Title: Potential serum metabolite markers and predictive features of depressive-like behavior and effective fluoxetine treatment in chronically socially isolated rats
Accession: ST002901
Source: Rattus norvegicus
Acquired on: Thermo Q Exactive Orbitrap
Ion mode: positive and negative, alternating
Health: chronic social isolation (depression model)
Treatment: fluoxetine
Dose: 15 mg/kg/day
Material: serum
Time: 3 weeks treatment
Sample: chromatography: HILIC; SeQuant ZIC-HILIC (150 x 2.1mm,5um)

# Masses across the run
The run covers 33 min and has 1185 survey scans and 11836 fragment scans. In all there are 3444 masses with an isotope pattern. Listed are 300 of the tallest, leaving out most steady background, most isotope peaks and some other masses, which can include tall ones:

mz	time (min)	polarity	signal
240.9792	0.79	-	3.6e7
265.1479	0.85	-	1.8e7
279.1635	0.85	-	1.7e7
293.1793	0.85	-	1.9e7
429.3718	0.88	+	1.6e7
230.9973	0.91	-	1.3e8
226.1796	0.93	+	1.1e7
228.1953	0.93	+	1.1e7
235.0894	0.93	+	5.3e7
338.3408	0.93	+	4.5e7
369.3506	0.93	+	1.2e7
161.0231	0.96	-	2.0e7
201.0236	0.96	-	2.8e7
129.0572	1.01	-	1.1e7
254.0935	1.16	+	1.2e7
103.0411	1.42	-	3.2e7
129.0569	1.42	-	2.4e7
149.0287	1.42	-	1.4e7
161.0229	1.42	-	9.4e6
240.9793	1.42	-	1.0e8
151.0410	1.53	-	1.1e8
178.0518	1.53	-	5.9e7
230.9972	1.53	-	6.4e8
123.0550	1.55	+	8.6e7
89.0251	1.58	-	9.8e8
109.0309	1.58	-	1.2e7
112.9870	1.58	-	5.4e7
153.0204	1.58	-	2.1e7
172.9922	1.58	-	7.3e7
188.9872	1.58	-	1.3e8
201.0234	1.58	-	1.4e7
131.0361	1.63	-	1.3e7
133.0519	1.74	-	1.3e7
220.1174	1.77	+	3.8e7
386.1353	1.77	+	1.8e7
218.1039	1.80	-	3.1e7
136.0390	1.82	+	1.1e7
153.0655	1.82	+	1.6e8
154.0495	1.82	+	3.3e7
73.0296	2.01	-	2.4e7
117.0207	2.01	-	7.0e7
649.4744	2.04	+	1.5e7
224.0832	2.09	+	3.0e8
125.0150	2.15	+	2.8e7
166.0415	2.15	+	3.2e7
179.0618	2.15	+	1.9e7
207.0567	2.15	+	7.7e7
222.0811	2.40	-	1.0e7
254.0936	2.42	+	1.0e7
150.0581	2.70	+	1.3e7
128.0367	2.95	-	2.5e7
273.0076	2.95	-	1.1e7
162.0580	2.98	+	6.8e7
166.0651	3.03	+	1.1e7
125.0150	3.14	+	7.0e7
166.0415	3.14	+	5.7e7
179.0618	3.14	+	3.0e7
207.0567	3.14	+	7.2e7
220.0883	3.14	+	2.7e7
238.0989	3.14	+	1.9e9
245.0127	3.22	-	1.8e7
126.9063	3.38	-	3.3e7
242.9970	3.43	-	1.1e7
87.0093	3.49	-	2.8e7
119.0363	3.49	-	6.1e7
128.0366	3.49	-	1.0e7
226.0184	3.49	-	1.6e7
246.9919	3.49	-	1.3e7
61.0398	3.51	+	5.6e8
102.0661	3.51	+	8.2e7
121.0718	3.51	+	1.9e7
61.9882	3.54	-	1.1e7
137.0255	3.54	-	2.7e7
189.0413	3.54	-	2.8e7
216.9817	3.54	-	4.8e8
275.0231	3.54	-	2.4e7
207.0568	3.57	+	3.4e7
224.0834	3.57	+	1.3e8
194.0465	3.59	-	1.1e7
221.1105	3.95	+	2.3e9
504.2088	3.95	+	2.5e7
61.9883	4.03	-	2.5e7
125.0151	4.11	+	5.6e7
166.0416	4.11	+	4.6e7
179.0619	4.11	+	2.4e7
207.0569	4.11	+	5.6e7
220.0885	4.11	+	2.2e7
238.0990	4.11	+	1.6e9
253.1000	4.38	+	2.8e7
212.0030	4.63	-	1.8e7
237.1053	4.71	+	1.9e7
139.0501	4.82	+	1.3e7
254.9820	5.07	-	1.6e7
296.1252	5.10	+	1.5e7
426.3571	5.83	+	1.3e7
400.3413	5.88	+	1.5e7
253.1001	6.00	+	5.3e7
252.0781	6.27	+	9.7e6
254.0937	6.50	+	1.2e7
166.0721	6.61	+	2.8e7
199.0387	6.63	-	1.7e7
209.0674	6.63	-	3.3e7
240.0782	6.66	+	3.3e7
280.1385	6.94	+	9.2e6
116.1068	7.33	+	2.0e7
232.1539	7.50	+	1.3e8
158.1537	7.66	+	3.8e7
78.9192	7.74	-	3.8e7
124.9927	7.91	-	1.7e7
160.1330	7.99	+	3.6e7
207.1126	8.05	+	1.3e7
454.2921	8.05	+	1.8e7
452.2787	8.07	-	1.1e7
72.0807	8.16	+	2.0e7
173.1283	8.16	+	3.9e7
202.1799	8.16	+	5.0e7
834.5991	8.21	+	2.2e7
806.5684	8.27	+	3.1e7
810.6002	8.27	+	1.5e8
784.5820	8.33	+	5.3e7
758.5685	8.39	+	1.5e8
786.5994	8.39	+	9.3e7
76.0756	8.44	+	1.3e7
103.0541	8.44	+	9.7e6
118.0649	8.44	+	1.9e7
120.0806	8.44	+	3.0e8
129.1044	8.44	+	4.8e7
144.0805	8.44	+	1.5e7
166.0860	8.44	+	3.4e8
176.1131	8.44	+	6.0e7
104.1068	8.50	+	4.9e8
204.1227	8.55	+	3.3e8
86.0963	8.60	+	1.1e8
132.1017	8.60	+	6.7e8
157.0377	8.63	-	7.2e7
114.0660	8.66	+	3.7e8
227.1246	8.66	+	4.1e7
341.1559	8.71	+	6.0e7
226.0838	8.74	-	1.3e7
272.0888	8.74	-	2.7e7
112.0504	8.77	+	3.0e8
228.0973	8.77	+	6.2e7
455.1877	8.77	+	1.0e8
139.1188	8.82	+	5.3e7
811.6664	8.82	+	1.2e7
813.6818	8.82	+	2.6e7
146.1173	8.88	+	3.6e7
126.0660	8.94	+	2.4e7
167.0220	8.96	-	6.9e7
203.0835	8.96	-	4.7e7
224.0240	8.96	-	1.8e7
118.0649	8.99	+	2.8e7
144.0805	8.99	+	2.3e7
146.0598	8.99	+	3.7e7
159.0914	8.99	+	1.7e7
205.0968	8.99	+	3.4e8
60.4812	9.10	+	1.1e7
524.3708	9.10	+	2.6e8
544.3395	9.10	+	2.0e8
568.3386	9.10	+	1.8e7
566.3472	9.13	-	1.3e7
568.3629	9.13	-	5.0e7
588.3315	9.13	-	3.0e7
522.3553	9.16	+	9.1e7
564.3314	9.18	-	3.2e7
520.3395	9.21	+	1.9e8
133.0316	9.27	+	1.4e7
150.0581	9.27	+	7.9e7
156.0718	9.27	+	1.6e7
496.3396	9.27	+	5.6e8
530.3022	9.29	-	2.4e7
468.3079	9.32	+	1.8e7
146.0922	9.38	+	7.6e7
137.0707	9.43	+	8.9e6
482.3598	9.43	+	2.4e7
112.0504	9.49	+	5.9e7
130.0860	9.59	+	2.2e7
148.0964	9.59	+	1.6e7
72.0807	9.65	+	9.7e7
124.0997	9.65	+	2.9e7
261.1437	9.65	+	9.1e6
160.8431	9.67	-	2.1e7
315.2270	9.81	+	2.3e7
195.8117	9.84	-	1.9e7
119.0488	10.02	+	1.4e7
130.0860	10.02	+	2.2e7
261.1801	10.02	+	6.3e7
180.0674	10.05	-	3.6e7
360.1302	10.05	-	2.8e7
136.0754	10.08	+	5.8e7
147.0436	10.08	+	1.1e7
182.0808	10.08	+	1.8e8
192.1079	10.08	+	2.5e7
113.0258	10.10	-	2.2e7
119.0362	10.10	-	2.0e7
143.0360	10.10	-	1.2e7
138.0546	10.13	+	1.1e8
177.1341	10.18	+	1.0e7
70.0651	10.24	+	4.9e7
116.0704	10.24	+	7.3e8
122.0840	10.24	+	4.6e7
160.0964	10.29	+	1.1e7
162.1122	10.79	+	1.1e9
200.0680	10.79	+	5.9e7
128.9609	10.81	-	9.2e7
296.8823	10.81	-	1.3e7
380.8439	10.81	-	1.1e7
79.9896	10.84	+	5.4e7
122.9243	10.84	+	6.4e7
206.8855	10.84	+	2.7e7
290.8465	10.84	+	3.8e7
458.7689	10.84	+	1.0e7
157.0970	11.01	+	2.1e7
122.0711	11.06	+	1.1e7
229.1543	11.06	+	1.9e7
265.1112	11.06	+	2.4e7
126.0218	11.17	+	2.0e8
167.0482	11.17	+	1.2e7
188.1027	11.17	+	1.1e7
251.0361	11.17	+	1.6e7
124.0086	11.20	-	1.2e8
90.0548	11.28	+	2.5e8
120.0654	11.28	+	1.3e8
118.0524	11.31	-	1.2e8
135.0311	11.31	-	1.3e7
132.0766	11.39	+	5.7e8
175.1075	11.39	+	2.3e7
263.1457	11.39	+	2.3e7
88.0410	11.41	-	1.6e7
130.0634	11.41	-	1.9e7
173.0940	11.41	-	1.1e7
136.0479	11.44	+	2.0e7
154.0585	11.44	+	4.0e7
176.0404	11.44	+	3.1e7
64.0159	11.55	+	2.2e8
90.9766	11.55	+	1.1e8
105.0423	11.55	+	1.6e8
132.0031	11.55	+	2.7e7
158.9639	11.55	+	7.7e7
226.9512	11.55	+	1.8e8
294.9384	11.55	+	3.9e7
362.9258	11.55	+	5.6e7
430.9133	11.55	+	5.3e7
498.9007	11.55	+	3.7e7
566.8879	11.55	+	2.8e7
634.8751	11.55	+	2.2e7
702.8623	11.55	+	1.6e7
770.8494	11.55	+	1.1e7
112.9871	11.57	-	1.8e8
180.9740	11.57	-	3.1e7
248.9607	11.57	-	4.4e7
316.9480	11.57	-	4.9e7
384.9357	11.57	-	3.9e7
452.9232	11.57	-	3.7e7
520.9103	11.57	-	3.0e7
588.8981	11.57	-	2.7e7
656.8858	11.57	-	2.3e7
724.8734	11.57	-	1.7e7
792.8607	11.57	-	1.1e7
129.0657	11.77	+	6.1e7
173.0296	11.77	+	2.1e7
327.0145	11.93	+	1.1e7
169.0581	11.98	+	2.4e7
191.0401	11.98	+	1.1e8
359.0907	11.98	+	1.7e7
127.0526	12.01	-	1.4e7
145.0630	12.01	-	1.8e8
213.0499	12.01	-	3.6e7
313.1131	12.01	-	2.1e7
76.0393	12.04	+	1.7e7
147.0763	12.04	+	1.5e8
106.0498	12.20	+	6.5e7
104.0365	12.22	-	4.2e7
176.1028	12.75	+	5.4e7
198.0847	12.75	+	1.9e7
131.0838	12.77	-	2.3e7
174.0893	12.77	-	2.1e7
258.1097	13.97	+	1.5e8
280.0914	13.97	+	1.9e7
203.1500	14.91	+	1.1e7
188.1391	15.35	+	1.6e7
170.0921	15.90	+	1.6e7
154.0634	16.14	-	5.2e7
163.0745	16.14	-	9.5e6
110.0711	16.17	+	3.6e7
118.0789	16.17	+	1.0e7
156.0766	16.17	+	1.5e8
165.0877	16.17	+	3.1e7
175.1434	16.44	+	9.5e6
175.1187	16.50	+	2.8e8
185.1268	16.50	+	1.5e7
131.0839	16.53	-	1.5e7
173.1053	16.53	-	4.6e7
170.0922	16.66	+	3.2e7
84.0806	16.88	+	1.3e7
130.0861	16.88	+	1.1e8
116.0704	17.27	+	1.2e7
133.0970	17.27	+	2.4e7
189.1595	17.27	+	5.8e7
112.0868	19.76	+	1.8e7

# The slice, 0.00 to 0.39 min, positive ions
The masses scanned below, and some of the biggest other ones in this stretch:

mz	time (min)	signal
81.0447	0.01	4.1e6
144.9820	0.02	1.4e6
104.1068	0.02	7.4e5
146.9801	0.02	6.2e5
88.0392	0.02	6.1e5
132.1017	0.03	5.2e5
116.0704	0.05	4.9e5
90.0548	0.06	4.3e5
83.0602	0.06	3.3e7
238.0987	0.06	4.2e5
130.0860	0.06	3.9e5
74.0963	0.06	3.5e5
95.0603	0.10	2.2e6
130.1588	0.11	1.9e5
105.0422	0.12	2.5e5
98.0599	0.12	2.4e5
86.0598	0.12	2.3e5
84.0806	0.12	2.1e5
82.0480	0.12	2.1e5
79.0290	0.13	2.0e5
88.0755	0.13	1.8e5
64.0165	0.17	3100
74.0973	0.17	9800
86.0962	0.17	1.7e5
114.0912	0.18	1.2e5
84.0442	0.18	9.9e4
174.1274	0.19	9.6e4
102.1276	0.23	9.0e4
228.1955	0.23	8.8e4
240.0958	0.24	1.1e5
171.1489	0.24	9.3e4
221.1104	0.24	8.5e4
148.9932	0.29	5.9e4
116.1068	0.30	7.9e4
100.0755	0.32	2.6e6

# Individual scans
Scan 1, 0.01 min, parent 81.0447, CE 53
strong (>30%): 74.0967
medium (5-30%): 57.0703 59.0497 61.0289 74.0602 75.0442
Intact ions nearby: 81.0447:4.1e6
Composition C4H5N2+; not identified further. This scan alone may not settle the call. Much of the strong signal is not assigned to this ion.

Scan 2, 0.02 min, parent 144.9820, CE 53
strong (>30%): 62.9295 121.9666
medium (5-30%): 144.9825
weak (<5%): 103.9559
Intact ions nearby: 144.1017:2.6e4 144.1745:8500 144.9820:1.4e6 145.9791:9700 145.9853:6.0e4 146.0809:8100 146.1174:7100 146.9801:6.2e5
Likely inorganic or metal-containing ion.

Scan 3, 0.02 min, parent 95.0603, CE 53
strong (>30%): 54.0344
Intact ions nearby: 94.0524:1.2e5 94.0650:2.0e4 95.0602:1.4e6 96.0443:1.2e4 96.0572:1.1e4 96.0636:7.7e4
Composition C5H7N2+; not identified further.

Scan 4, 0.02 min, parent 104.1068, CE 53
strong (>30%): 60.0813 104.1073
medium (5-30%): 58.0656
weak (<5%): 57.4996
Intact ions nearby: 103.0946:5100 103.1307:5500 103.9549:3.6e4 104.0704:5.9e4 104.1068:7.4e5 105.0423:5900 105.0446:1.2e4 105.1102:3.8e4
Precursor loses C2H6O to 58.0656. Tentatively Choline, C[N+](C)(C)CCO or a related isomer (C5H14NO, [M]+). Likely class: Organonitrogen compounds.
Structure candidates for C5H14NO [M]+, most likely first:
Choline, C[N+](C)(C)CCO: 0.47
something else: 0.53

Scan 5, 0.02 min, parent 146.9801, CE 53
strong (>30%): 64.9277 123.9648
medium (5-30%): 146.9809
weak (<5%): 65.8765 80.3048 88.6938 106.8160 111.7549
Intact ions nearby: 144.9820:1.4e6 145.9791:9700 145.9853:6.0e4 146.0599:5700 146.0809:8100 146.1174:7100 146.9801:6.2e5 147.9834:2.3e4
Likely inorganic or metal-containing ion.

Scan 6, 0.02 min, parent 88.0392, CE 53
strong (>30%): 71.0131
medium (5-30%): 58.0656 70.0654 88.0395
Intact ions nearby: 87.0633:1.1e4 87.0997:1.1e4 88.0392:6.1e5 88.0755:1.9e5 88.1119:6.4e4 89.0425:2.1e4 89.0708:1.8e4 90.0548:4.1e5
Composition C3H6NO2+; not identified further.

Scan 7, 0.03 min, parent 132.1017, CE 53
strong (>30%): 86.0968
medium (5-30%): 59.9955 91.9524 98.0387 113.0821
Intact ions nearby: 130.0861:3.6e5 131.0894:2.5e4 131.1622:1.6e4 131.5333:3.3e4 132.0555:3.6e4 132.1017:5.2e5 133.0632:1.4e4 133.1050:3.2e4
Precursor loses CH2O2 to 86.0968. Likely formula C6H13NO2 ([M+H]+, ion C6H14NO2+).

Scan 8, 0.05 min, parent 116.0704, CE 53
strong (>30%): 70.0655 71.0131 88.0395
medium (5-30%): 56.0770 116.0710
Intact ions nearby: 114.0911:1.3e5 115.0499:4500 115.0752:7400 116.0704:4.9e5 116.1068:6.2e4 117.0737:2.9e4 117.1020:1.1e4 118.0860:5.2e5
Precursor loses C2H4 to 88.0395, C2H7N to 71.0131, CH2O2 to 70.0655. Likely formula C5H9NO2 ([M+H]+, ion C5H10NO2+). Likely class: Carboxylic acids and derivatives.
Structure candidates for C5H9NO2 [M+H]+, most likely first:
Proline, O=C(O)C1CCCN1: 0.41
something else: 0.59

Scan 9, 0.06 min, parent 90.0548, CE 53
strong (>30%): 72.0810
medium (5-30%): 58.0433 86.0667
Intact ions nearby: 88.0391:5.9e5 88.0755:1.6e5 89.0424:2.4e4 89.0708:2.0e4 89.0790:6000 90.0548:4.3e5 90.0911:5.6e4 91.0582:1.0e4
Composition C3H8NO2+; not identified further. Much of the strong signal is not assigned to this ion.

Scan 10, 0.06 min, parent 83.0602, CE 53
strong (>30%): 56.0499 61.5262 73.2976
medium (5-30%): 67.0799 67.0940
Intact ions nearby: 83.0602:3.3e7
Precursor loses HCN to 56.0499. Likely formula C4H6N2 ([M+H]+, ion C4H7N2+). Much of the strong signal is not assigned to this ion.

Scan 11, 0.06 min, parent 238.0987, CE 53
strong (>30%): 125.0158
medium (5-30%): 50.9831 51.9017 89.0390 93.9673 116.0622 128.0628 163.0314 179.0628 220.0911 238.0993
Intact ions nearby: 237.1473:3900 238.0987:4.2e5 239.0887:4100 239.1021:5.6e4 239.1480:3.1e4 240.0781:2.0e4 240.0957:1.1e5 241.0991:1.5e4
Composition C13H17ClNO+; not identified further. Likely class: Benzene and substituted derivatives.

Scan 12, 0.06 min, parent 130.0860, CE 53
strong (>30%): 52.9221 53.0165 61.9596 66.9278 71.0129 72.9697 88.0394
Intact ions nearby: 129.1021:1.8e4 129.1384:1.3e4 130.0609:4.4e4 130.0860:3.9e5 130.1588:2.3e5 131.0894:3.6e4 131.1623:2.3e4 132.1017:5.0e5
Precursor loses C3H6 to 88.0394, C3H9N to 71.0129. Composition C6H12NO2+; not identified further.

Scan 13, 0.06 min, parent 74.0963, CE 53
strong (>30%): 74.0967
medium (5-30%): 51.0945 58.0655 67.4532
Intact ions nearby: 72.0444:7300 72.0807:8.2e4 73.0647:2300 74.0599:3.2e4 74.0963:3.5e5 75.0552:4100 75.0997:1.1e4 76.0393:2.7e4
Composition C4H12N+; not identified further. This scan alone may not settle the call.

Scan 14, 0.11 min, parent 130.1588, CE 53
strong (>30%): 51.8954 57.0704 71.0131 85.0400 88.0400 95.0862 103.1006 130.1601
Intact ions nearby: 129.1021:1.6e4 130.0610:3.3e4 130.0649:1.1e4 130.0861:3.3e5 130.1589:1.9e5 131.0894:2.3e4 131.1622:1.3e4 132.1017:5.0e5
Composition C8H20N+; not identified further. Much of the strong signal is not assigned to this ion. The spectrum may be mixed.

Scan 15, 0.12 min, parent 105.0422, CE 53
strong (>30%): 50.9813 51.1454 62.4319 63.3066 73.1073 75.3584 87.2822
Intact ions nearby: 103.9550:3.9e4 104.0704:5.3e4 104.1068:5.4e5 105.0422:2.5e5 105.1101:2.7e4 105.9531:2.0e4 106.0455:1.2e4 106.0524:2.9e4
Composition C4H6N2Na+; not identified further. Another ion of the same compound would help confirm this. Much of the strong signal is not assigned to this ion.

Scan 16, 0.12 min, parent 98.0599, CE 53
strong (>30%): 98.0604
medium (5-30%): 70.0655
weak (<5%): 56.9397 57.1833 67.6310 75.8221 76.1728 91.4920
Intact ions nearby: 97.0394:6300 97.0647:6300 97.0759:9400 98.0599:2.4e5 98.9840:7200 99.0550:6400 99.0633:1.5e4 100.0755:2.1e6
Precursor loses CO to 70.0655. Composition C5H8NO+; not identified further. This scan alone may not settle the call.

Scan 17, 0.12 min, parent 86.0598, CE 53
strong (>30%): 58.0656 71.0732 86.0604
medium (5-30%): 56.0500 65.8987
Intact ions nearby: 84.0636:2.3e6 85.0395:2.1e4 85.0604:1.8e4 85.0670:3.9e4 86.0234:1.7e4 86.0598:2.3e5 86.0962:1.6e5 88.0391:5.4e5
Precursor loses CO to 58.0656, CH2O to 56.0500. Likely formula C4H7NO ([M+H]+, ion C4H8NO+).

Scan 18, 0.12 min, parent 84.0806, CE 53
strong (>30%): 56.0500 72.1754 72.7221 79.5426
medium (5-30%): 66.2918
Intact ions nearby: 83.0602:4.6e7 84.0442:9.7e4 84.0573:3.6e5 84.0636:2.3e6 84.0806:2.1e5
Precursor loses C2H4 to 56.0500. Composition C5H10N+; not identified further. This scan alone may not settle the call. The spectrum may be mixed.

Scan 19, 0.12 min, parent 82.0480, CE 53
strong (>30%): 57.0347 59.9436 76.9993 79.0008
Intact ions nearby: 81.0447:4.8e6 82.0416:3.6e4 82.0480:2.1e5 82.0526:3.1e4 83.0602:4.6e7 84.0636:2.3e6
Composition C4H5N2+; not identified further. What was isolated is the M+1 isotope of that ion.

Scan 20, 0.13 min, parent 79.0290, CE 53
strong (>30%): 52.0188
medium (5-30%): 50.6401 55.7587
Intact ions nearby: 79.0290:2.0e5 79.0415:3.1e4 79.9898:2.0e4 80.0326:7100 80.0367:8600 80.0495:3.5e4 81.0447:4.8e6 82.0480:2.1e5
Precursor loses HCN to 52.0188. Likely formula C4H2N2 ([M+H]+, ion C4H3N2+). This scan alone may not settle the call.

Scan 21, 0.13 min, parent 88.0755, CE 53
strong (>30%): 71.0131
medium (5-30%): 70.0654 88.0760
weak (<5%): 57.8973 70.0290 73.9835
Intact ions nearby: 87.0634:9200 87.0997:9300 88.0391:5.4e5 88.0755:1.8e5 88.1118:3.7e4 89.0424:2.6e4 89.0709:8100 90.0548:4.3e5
Composition C4H10NO+; not identified further. This scan alone may not settle the call. Much of the strong signal is not assigned to this ion. The spectrum may be mixed.

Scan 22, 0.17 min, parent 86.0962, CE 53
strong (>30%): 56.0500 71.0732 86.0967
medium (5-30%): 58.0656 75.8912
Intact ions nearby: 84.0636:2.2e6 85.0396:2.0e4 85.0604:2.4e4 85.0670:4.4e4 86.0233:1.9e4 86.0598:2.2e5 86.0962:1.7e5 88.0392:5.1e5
Composition C5H12N+; not identified further. Likely class: Organonitrogen compounds.

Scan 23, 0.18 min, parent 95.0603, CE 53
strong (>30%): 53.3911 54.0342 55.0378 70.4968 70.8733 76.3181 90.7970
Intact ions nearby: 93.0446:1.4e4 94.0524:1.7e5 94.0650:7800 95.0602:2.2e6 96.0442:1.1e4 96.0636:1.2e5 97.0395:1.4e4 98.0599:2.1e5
Composition C5H7N2+; not identified further. Much of the strong signal is not assigned to this ion.

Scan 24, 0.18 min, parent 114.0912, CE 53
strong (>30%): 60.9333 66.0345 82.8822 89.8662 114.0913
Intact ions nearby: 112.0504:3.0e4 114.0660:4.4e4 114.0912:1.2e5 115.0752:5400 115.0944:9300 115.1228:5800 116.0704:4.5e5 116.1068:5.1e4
Composition C6H12NO+; not identified further.

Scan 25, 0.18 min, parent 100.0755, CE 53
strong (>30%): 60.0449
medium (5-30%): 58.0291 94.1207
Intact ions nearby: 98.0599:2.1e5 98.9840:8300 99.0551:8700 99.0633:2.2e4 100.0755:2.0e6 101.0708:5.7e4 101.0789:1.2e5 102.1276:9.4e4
Precursor loses C3H6 to 58.0291. Composition C5H10NO+; not identified further.
Structure candidates for C5H9NO [M+H]+, most likely first:
alpha-Valerolactam, CCCC1NC1=O: 0.12
3-propan-2-ylaziridin-2-one, CC(C)C1NC1=O: 0.05
something else: 0.83

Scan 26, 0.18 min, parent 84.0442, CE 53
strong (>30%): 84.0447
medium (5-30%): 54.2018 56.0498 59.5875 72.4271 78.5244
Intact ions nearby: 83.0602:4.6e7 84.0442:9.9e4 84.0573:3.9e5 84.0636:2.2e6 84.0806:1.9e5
Precursor loses CO to 56.0498. Composition C4H6NO+; not identified further. This scan alone may not settle the call. The spectrum may be mixed.

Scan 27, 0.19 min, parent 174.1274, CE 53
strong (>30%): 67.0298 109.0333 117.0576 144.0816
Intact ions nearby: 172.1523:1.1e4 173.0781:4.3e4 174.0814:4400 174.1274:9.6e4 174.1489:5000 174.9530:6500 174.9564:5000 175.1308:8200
Likely formula C12H15N ([M+H]+, ion C12H16N+).

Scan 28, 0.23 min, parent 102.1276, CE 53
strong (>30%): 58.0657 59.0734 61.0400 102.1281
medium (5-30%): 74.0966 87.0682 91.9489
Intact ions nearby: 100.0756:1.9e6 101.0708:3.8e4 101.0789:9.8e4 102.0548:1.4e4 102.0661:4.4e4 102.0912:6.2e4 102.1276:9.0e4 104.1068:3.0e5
Likely formula C6H15N ([M+H]+, ion C6H16N+). The spectrum may be mixed.

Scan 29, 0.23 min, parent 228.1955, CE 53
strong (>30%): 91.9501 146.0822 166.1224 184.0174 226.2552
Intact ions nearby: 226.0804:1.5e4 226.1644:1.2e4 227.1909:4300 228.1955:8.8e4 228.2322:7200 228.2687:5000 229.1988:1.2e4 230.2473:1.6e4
Composition C13H26NO2+; not identified further. Much of the strong signal is not assigned to this ion.

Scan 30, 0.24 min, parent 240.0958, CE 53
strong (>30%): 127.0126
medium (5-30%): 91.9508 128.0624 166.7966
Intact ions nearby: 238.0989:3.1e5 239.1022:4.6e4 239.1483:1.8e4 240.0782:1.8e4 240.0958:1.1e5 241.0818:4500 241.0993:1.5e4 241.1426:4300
Composition C13H17ClNO+; not identified further. What was isolated is the M+2 isotope of that ion.

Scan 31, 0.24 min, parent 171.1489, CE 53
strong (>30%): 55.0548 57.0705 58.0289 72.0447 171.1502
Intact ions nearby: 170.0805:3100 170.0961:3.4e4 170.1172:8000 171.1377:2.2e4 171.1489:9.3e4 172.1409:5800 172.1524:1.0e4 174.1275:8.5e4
Likely formula C9H18N2O ([M+H]+, ion C9H19N2O+).
Structure candidates for C9H18N2O [M+H]+, most likely first:
3-Cyclohexyl-1,1-dimethylurea, CN(C)C(=O)NC1CCCCC1: 0.25
something else: 0.75

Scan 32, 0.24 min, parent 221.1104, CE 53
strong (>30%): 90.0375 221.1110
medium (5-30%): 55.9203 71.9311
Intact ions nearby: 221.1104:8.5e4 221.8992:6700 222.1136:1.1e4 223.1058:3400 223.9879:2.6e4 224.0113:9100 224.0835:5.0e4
[M+H]+ of C12H16N2S, probably Xylazine, Cc1cccc(C)c1NC1=NCCCS1. Likely class: Benzene and substituted derivatives.
Structure candidates for C12H16N2S [M+H]+, most likely first:
Xylazine, Cc1cccc(C)c1NC1=NCCCS1: 0.87
something else: 0.13

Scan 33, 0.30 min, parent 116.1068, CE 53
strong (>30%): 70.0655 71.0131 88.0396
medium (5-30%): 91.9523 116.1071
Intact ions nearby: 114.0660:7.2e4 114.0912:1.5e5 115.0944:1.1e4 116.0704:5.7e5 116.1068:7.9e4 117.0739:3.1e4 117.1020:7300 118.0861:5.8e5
Composition C6H14NO+; not identified further.

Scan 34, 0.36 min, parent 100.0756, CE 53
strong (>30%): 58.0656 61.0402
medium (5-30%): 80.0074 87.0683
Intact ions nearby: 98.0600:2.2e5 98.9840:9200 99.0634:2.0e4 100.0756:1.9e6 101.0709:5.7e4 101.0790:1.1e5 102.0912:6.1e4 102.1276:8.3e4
Precursor loses C2H2O to 58.0656. Composition C5H10NO+; not identified further. Much of the strong signal is not assigned to this ion.

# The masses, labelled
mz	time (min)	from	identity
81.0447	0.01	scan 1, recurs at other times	probably C4H5N2+ (the spectrum may be mixed) (perhaps background, or a peak's tail)
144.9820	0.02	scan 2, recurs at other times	probably an inorganic or metal-containing ion (perhaps background, or a peak's tail)
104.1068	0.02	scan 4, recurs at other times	tentatively Choline or an isomer, C5H14NO [M]+ (perhaps background, or a peak's tail)
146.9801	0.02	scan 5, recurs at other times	probably an inorganic or metal-containing ion (perhaps background, or a peak's tail)
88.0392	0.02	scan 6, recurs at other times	C3H6NO2+ (perhaps background, or a peak's tail)
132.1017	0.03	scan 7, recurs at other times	probably C6H13NO2 [M+H]+ (perhaps background, or a peak's tail)
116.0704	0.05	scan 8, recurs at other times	probably C5H9NO2 [M+H]+ (perhaps background, or a peak's tail)
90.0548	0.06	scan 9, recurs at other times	probably C3H8NO2+ (the spectrum may be mixed) (perhaps background, or a peak's tail)
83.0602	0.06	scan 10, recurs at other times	probably C4H6N2 [M+H]+ (the spectrum may be mixed) (perhaps background, or a peak's tail)
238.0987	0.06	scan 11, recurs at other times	C13H17ClNO+ (perhaps background, or a peak's tail)
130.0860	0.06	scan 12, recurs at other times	probably C6H12NO2+ (perhaps background, or a peak's tail)
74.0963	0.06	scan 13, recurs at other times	probably C4H12N+ (perhaps background, or a peak's tail)
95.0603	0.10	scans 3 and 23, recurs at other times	C5H7N2+ (perhaps background, or a peak's tail)
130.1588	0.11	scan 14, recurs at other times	probably C8H20N+ (the spectrum may be mixed) (perhaps background, or a peak's tail)
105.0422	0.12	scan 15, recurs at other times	probably C4H6N2Na+ (the spectrum may be mixed) (perhaps background, or a peak's tail)
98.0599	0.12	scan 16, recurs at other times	probably C5H8NO+ (perhaps background, or a peak's tail)
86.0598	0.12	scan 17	probably C4H7NO [M+H]+
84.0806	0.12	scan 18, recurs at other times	probably C5H10N+ (the spectrum may be mixed) (perhaps background, or a peak's tail)
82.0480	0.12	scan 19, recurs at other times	perhaps an isotope peak of C4H5N2+ (perhaps background, or a peak's tail)
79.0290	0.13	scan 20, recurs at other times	probably C4H2N2 [M+H]+ (perhaps background, or a peak's tail)
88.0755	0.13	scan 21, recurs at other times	probably C4H10NO+ (the spectrum may be mixed) (perhaps background, or a peak's tail)
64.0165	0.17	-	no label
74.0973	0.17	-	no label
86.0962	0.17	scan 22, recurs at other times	C5H12N+ (perhaps background, or a peak's tail)
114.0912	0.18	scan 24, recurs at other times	probably C6H12NO+ (perhaps background, or a peak's tail)
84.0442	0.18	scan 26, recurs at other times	probably C4H6NO+ (the spectrum may be mixed) (perhaps background, or a peak's tail)
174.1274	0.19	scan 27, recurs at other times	probably C12H15N [M+H]+ (perhaps background, or a peak's tail)
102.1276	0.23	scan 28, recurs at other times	probably C6H15N [M+H]+ (the spectrum may be mixed) (perhaps background, or a peak's tail)
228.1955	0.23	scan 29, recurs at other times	probably C13H26NO2+ (the spectrum may be mixed) (perhaps background, or a peak's tail)
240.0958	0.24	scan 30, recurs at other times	perhaps an isotope peak of C13H17ClNO+ (perhaps background, or a peak's tail)
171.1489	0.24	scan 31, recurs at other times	probably C9H18N2O [M+H]+ (perhaps background, or a peak's tail)
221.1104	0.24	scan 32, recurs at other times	likely Xylazine, C12H16N2S [M+H]+ (perhaps background, or a peak's tail)
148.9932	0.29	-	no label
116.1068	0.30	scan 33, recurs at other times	C6H14NO+ (perhaps background, or a peak's tail)
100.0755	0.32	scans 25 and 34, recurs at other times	C5H10NO+ (perhaps background, or a peak's tail)